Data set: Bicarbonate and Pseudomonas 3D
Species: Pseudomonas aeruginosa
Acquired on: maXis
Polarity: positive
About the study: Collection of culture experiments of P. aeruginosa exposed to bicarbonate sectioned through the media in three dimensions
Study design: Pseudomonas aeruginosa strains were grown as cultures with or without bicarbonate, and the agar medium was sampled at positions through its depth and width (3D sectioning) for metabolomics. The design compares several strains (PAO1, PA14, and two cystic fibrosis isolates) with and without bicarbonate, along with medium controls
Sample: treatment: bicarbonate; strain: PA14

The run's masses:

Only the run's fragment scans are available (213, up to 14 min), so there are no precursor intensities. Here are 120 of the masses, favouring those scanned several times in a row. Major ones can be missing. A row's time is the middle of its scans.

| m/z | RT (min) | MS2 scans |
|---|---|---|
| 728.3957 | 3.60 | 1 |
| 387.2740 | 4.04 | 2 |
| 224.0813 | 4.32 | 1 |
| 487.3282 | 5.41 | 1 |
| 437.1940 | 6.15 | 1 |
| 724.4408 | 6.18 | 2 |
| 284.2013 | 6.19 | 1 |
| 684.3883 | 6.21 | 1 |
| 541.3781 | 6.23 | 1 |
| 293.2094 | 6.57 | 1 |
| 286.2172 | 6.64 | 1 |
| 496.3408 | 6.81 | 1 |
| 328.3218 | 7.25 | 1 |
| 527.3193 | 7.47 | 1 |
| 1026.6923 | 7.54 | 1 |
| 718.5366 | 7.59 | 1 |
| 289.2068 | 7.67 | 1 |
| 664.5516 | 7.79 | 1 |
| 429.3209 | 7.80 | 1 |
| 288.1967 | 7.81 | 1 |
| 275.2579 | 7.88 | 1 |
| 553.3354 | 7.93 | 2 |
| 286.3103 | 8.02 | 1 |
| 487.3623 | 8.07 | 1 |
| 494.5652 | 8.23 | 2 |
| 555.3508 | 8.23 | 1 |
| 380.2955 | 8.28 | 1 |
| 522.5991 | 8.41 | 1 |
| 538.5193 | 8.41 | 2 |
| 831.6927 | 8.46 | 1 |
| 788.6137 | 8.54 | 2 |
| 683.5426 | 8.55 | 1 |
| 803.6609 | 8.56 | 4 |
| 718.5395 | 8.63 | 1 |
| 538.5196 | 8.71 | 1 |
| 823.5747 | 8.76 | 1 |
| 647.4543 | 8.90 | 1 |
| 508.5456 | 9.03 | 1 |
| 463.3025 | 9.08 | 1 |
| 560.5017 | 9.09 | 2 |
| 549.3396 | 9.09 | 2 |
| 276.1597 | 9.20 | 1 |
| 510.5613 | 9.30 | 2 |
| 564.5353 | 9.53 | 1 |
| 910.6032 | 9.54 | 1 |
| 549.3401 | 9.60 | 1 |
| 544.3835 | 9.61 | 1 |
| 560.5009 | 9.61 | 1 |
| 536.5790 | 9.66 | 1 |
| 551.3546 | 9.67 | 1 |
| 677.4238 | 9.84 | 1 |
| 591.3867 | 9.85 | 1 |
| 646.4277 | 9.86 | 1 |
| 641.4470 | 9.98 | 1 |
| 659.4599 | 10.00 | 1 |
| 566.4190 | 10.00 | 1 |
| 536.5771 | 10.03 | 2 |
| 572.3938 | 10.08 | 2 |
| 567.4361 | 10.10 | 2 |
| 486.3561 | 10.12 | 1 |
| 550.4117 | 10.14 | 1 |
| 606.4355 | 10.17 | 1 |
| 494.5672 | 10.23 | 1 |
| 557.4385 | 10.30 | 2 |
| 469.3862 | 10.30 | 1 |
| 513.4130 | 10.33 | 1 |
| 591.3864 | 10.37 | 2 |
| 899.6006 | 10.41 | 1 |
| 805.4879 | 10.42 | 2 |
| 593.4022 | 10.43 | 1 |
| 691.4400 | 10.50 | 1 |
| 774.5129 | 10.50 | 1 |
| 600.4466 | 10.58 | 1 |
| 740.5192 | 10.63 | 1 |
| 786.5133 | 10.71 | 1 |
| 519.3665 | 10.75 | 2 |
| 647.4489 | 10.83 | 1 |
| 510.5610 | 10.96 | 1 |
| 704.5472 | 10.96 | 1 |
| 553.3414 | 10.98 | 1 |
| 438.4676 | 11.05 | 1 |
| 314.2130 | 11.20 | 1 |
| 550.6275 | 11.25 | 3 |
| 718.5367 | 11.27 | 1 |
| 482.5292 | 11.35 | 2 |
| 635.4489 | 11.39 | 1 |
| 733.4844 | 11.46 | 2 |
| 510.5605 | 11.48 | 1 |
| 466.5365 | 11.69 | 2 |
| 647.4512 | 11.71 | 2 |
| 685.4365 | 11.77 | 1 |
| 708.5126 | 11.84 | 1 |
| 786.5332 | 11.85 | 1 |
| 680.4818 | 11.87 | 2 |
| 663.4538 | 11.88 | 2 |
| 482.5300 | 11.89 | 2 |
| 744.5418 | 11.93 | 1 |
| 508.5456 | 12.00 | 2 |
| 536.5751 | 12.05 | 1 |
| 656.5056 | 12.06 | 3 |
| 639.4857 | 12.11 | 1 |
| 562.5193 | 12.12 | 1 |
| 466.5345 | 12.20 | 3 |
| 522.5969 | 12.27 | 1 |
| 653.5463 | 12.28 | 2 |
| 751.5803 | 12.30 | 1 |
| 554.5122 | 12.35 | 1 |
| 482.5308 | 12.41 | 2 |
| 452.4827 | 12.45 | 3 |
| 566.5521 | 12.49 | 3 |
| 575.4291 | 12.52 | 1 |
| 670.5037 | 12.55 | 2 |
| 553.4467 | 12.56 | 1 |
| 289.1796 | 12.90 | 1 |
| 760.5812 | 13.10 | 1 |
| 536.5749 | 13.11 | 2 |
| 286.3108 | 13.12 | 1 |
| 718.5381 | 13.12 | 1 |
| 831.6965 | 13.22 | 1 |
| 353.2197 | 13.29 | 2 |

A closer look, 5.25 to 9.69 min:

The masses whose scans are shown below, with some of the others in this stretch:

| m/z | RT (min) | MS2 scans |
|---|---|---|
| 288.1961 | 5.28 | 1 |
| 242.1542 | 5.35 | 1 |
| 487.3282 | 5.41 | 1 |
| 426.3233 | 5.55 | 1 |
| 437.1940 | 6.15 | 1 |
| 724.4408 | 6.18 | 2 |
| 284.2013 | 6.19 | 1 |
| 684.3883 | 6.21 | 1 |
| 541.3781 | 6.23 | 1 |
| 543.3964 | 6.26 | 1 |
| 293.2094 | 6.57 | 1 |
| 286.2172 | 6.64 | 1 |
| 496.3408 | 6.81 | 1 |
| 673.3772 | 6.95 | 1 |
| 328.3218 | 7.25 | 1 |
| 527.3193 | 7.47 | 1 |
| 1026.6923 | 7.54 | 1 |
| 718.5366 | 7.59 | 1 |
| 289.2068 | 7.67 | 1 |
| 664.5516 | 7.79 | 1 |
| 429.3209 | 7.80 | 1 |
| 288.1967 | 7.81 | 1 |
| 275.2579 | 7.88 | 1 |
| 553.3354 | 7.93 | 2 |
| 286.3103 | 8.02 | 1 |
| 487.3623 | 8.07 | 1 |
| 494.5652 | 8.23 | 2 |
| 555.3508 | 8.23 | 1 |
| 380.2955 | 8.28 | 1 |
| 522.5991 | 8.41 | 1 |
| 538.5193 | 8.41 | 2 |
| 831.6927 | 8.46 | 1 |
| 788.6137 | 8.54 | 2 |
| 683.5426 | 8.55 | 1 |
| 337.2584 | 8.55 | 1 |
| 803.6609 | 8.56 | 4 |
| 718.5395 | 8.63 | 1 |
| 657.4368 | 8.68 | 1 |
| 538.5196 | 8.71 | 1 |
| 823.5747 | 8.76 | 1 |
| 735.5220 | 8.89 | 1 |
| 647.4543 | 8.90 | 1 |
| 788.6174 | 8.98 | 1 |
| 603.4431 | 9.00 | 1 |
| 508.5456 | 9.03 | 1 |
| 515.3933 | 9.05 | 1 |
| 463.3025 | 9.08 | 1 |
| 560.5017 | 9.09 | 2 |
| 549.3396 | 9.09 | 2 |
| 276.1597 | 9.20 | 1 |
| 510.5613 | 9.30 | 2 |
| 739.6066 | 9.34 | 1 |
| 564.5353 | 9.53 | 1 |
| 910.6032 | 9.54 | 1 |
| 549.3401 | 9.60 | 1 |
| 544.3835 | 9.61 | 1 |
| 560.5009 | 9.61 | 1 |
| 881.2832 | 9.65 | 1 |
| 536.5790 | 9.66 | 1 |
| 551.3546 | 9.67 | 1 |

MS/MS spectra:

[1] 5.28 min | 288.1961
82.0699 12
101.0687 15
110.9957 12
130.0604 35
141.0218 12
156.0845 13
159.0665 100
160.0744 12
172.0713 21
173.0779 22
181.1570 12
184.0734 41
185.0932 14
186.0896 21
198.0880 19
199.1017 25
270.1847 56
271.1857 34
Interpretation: Precursor loses H2O to 270.1847.

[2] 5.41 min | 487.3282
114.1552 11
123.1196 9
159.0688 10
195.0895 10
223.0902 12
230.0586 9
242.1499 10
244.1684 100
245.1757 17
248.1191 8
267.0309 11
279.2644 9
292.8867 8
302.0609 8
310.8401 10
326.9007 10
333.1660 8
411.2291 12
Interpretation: Tentative composition C32H43N2O2+. This scan alone may not settle the call.
Peak formulas, by exact mass:
- 245.1757: C16H23NO+•
- 244.1684: C16H22NO+
- 159.0688: C10H9NO+•

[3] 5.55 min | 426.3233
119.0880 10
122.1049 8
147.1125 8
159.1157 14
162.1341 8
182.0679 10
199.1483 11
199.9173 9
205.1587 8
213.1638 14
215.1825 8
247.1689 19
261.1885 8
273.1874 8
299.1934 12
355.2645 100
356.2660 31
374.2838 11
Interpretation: [M+NH4]+ of C24H40O5; a weak lead is cholic acid, CC(CCC(=O)O)C1CCC2C3C(O)CC4CC(O)CCC4(C)C3CC(O)C12C or something close to it. Class: Steroids and steroid derivatives.
Chance of each structure for C24H40O5 [M+NH4]+:
- cholic acid, CC(CCC(=O)O)C1CCC2C3C(O)CC4CC(O)CCC4(C)C3CC(O)C12C (25%)
- Cygnocholic acid, CC(CCC(=O)O)C1CC(O)C2C3C(O)CC4CC(O)CCC4(C)C3CCC12C (9%)
- 1beta,3alpha,7alpha-Trihydroxy-5beta-cholan-24-oic Acid, CC(CCC(=O)O)C1CCC2C3C(O)CC4CC(O)CC(O)C4(C)C3CCC12C (9%)
- avicholic acid, CC(CCC(=O)O)C1C(O)CC2C3C(O)CC4CC(O)CCC4(C)C3CCC21C (5%)
- CC(CCC(=O)O)C1CC(O)C2C3CCC4CC(O)CCC4(C)C3C(O)CC12C (3%)
- not listed (49%)
Peak formulas, by exact mass:
- 374.2838: C24H38O3+•
- 355.2645: C24H35O2+
- 213.1638: C16H21+
- 205.1587: C14H21O+
- 199.1483: C15H19+
- 159.1157: C12H15+

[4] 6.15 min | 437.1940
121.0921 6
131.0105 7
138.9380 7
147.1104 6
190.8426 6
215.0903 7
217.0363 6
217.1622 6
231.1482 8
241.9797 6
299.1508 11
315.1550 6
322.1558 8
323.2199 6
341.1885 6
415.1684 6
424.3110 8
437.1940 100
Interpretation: Tentative composition C24H30NaO6+. This scan alone may not settle the call.

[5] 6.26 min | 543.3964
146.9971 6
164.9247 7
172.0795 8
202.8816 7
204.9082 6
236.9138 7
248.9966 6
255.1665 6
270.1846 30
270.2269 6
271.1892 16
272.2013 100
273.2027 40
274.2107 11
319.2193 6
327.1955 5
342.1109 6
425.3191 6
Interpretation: Tentative composition C36H51N2O2+. This scan alone may not settle the call.
Peak formulas, by exact mass:
- 425.3191: C32H41+ (C4H10N2O2 lost)
- 272.2013: C18H26NO+
- 270.1846: C18H24NO+

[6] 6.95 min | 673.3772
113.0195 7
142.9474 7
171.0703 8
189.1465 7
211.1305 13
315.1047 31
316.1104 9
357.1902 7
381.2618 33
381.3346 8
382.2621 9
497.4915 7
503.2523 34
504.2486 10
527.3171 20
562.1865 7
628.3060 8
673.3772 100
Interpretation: Ion C32H58NaO13+, likely [M+Na]+ of C32H58O13; structure open.

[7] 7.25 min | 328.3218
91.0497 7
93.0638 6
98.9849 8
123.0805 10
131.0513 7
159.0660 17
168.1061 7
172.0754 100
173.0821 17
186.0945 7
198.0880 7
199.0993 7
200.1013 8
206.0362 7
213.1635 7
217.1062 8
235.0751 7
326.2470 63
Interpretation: Tentative composition C20H42NO2+.

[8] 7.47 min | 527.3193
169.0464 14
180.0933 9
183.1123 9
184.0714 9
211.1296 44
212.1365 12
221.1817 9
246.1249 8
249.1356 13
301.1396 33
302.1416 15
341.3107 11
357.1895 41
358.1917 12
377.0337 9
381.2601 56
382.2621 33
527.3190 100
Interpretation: Tentatively the lipid LPS 18:0 (C24H48NO9P, [M+H]+). What was isolated is the M+1 isotope of that ion.

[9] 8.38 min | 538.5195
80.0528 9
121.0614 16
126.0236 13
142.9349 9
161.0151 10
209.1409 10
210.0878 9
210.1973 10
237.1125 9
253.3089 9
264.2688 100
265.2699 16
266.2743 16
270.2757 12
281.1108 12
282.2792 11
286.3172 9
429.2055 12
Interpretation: The fragments point to ceramide: Cer 18:1;O2/16:0, C34H67NO3, [M+H]+. Double-bond positions are not determined.
Peak formulas, by exact mass:
- 282.2792: C18H36NO+
- 264.2688: C18H34N+

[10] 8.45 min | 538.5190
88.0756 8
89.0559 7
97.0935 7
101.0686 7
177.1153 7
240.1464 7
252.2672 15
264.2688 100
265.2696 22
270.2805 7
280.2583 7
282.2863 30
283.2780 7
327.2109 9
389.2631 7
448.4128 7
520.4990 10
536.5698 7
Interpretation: Likely the lipid Cer 34:1;O2 (C34H67NO3, [M+H]+).
Peak formulas, by exact mass:
- 270.2805: C17H36NO+
- 264.2688: C18H34N+
- 252.2672: C17H34N+
- 88.0756: C4H10NO+

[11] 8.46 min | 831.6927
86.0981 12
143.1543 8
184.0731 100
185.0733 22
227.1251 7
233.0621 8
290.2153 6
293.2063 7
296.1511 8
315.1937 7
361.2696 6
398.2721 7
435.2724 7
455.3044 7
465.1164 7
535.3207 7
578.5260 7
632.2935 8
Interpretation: Tentative composition C47H96N2O7P+.
Peak formulas, by exact mass:
- 578.5260: C33H73NO4P+
- 184.0731: C5H15NO4P+
- 143.1543: C8H19N2+

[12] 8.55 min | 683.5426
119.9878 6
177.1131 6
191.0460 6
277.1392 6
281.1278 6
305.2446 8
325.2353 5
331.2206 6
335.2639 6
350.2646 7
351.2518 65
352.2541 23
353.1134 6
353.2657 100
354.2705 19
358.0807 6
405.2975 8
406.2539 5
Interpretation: Ion formula C38H76NaO8+; adduct and structure open. This scan alone may not settle the call.

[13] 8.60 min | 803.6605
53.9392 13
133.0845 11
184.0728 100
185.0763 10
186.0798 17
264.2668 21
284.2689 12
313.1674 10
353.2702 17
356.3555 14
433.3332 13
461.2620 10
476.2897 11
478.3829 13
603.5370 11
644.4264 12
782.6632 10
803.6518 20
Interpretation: Tentative composition C45H92N2O7P+.
Peak formulas, by exact mass:
- 264.2668: C18H34N+
- 184.0728: C5H15NO4P+

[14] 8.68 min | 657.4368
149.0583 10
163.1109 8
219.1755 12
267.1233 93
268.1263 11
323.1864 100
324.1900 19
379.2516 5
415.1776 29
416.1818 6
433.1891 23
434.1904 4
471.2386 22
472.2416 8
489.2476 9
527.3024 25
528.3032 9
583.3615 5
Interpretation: Tentatively CC(C)(C)c1cc(CCC(=O)OCC(CO)(CO)COC(=O)CCc2cc(C(C)(C)C)c(O)c(C(C)(C)C)c2)cc(C(C)(C)C)c1O (C39H60O8, [M+H]+). Class: Benzene and substituted derivatives.
Chance of each structure for C39H60O8 [M+H]+:
- CC(C)(C)c1cc(CCC(=O)OCC(CO)(CO)COC(=O)CCc2cc(C(C)(C)C)c(O)c(C(C)(C)C)c2)cc(C(C)(C)C)c1O (64%)
- CC(C)(C)c1cc(CCC(=O)OCC(C)(COC(=O)CCc2cc(C(C)(C)C)c(O)c(C(C)(C)C)c2)C(O)O)cc(C(C)(C)C)c1O (7%)
- not listed (29%)
Peak formulas, by exact mass:
- 583.3615: C35H51O7+ (C4H10O lost)
- 527.3024: C31H43O7+ (C8H18O lost)
- 489.2476: C27H37O8+ (C12H24 lost)
- 471.2386: C27H35O7+ (C12H26O lost)
- 415.1776: C23H27O7+
- 323.1864: C18H27O5+
- 267.1233: C14H19O5+
- 219.1755: C15H23O+
- 163.1109: C11H15O+
- 149.0583: C9H9O2+

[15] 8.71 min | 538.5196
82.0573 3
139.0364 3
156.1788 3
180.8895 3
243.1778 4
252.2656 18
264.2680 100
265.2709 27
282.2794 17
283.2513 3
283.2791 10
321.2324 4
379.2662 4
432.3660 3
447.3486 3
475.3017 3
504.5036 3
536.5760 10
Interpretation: ceramide; Cer 18:1;O2/16:0; C34H67NO3; [M+H]+. Double-bond positions are not determined.
Peak formulas, by exact mass:
- 282.2794: C18H36NO+
- 264.2680: C18H34N+

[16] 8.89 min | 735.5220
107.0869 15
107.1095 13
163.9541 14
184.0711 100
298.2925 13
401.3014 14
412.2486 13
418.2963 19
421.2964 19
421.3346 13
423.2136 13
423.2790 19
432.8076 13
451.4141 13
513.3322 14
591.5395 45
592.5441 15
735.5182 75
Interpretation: Unknown.

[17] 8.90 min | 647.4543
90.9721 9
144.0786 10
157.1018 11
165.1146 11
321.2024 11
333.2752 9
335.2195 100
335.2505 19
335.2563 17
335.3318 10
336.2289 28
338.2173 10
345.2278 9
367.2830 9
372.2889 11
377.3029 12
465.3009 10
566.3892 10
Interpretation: Tentative composition C36H64NaO8+. This scan alone may not settle the call.
Peak formulas, by exact mass:
- 345.2278: C18H33O6+
- 335.3318: C23H43O+
- 333.2752: C20H38NaO2+
- 321.2024: C17H30NaO4+
- 157.1018: C12H13+

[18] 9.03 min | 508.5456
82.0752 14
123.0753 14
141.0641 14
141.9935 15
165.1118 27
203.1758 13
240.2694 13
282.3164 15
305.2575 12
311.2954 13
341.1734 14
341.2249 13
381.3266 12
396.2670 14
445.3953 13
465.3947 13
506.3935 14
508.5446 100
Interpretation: Tentative composition C34H70NO+. This scan alone may not settle the call. Much of the strong signal is not assigned to this ion.

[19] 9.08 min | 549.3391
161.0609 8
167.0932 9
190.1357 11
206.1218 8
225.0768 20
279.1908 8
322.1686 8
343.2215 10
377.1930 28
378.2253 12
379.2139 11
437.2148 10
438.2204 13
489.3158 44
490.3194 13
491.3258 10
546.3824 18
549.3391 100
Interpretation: Tentative composition C29H50NaO8+. This scan alone may not settle the call.
Peak formulas, by exact mass:
- 549.3391: precursor
- 489.3158: C27H46NaO6+ (C2H4O2 lost)
- 438.2204: C21H35NaO8+•
- 437.2148: C21H34NaO8+ (C8H16 lost)
- 379.2139: C21H31O6+
- 377.1930: C19H30NaO6+ (C10H20O2 lost)
- 343.2215: C20H32NaO3+
- 279.1908: C15H28NaO3+
- 225.0768: C11H13O5+
- 190.1357: C13H18O+•

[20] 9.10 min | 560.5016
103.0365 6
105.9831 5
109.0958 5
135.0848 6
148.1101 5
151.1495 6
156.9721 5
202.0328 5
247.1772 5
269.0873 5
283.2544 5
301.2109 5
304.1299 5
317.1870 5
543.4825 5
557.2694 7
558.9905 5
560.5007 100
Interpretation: Ion formula C34H67NNaO3+; adduct and structure open. This ion alone may not settle the call.

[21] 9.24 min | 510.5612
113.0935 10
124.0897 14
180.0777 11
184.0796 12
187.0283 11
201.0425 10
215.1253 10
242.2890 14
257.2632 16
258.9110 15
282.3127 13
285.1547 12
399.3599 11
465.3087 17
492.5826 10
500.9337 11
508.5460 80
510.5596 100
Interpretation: Tentative composition C34H72NO+.

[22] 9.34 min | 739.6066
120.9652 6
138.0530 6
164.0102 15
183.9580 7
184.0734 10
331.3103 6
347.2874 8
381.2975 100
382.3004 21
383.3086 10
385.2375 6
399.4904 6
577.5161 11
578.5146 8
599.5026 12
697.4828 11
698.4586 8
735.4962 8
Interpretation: Tentative composition C42H84NaO8+. This scan alone may not settle the call.
Peak formulas, by exact mass:
- 577.5161: C35H70NaO4+ (C7H14O4 lost)

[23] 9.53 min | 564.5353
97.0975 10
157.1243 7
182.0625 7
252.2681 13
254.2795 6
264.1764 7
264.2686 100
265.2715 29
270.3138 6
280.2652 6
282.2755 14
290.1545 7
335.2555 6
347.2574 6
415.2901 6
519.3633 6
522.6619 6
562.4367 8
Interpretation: Likely the lipid Cer 36:2;O2 (C36H69NO3, [M+H]+).
Peak formulas, by exact mass:
- 280.2652: C18H34NO+
- 270.3138: C18H40N+
- 264.2686: C18H34N+
- 252.2681: C17H34N+

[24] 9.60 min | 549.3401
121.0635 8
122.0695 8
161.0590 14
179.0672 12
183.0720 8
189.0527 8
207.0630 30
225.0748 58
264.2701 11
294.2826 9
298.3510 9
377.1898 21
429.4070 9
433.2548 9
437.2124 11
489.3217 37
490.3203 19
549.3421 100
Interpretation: Tentative composition C29H50NaO8+. This scan alone may not settle the call.
Peak formulas, by exact mass:
- 549.3421: precursor
- 437.2124: C21H34NaO8+ (C8H16 lost)
- 433.2548: C23H38NaO6+ (C6H12O2 lost)
- 225.0748: C11H13O5+
- 207.0630: C9H12NaO4+
- 189.0527: C9H10NaO3+
- 179.0672: C8H12NaO3+
- 161.0590: C10H9O2+

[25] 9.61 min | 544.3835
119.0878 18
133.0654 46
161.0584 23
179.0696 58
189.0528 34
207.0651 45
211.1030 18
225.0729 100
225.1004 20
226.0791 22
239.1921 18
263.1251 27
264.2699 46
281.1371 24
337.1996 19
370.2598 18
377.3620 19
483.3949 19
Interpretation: Tentative composition C29H54NO8+.
Peak formulas, by exact mass:
- 370.2598: C20H36NO5+ (C9H18O3 lost)
- 281.1371: C15H21O5+
- 264.2699: C18H34N+
- 225.1004: C11H15NO4+•
- 207.0651: C11H11O4+
- 189.0528: C11H9O3+
- 179.0696: C10H11O3+
- 161.0584: C10H9O2+
- 133.0654: C9H9O+

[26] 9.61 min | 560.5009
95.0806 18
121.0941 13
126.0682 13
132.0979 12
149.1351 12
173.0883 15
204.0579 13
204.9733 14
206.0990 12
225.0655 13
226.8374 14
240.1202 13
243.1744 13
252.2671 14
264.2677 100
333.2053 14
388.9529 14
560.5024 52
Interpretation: Ion formula C34H67NNaO3+; adduct and structure open. This ion alone may not settle the call. Much of the strong signal is not assigned to this ion.

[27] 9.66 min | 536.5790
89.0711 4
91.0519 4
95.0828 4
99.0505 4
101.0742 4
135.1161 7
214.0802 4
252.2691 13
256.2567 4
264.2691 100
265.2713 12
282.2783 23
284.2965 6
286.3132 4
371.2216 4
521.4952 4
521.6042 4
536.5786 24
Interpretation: Tentative composition C36H74NO+. This scan alone may not settle the call.
Peak formulas, by exact mass:
- 536.5786: precursor
- 284.2965: C18H38NO+
- 282.2783: C18H36NO+
- 264.2691: C18H34N+
- 252.2691: C17H34N+
- 135.1161: C10H15+

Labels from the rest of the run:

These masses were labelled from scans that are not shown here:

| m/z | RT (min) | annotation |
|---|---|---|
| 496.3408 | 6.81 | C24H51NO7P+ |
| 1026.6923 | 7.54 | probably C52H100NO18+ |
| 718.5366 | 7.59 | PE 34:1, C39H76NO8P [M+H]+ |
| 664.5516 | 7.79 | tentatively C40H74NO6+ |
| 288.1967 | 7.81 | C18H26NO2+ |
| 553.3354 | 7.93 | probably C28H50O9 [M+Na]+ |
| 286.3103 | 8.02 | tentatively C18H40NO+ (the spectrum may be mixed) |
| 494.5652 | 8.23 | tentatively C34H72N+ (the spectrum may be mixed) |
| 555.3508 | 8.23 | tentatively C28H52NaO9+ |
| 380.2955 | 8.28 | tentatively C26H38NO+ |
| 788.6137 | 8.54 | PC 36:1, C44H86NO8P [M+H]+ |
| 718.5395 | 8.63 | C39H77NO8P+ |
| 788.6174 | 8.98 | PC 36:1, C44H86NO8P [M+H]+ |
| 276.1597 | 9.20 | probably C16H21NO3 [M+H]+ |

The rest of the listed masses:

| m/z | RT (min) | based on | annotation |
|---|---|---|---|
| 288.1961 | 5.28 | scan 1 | not assigned |
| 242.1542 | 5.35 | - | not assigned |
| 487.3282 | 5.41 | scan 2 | tentatively C32H43N2O2+ |
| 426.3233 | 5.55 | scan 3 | tentatively cholic acid or an isomer, C24H40O5 [M+NH4]+ |
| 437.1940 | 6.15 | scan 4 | tentatively C24H30NaO6+ |
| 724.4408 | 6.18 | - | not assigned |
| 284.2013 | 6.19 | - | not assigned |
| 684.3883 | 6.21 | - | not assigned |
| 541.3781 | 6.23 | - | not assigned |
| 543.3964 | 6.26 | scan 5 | tentatively C36H51N2O2+ |
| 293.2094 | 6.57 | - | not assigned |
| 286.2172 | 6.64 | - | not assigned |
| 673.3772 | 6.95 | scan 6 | probably C32H58O13 [M+Na]+ |
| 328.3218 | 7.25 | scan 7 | tentatively C20H42NO2+ |
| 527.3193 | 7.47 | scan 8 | perhaps an isotope peak of C24H49NO9P+ |
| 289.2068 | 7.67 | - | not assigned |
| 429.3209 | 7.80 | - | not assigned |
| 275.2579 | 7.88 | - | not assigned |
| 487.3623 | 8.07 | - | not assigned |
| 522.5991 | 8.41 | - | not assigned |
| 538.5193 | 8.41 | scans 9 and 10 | Cer 18:1;O2/16:0, C34H67NO3 [M+H]+ |
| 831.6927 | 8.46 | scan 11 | tentatively C47H96N2O7P+ |
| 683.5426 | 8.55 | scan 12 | probably C38H76NaO8+ |
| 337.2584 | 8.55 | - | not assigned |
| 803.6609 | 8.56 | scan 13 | tentatively C45H92N2O7P+ |
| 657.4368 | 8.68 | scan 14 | tentatively CC(C)(C)c1cc(CCC(=O)OCC(CO)(CO)COC(=O)CCc2cc(C(C)(C)C)c(O)c(C(C)(C)C)c2)cc(C(C)(C)C)c1O, C39H60O8 [M+H]+, usually a lab contaminant |
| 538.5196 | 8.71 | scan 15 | Cer 18:1;O2/16:0, C34H67NO3 [M+H]+ |
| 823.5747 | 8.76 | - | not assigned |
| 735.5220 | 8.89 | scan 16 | not assigned |
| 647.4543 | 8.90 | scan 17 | tentatively C36H64NaO8+ |
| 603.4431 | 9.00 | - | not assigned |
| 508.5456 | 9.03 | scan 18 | tentatively C34H70NO+ (the spectrum may be mixed) |
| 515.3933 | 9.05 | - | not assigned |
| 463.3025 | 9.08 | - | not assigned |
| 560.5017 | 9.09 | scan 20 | probably C34H67NNaO3+ |
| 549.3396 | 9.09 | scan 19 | tentatively C29H50NaO8+ |
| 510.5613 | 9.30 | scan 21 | tentatively C34H72NO+ |
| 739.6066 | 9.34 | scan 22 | tentatively C42H84NaO8+ |
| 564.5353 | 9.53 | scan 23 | likely Cer 36:2;O2, C36H69NO3 [M+H]+ |
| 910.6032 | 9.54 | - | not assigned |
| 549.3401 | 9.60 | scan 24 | tentatively C29H50NaO8+ |
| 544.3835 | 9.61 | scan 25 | tentatively C29H54NO8+ |
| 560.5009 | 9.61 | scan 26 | probably C34H67NNaO3+ (the spectrum may be mixed) |
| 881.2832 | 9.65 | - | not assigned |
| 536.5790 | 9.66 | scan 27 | tentatively C36H74NO+ |
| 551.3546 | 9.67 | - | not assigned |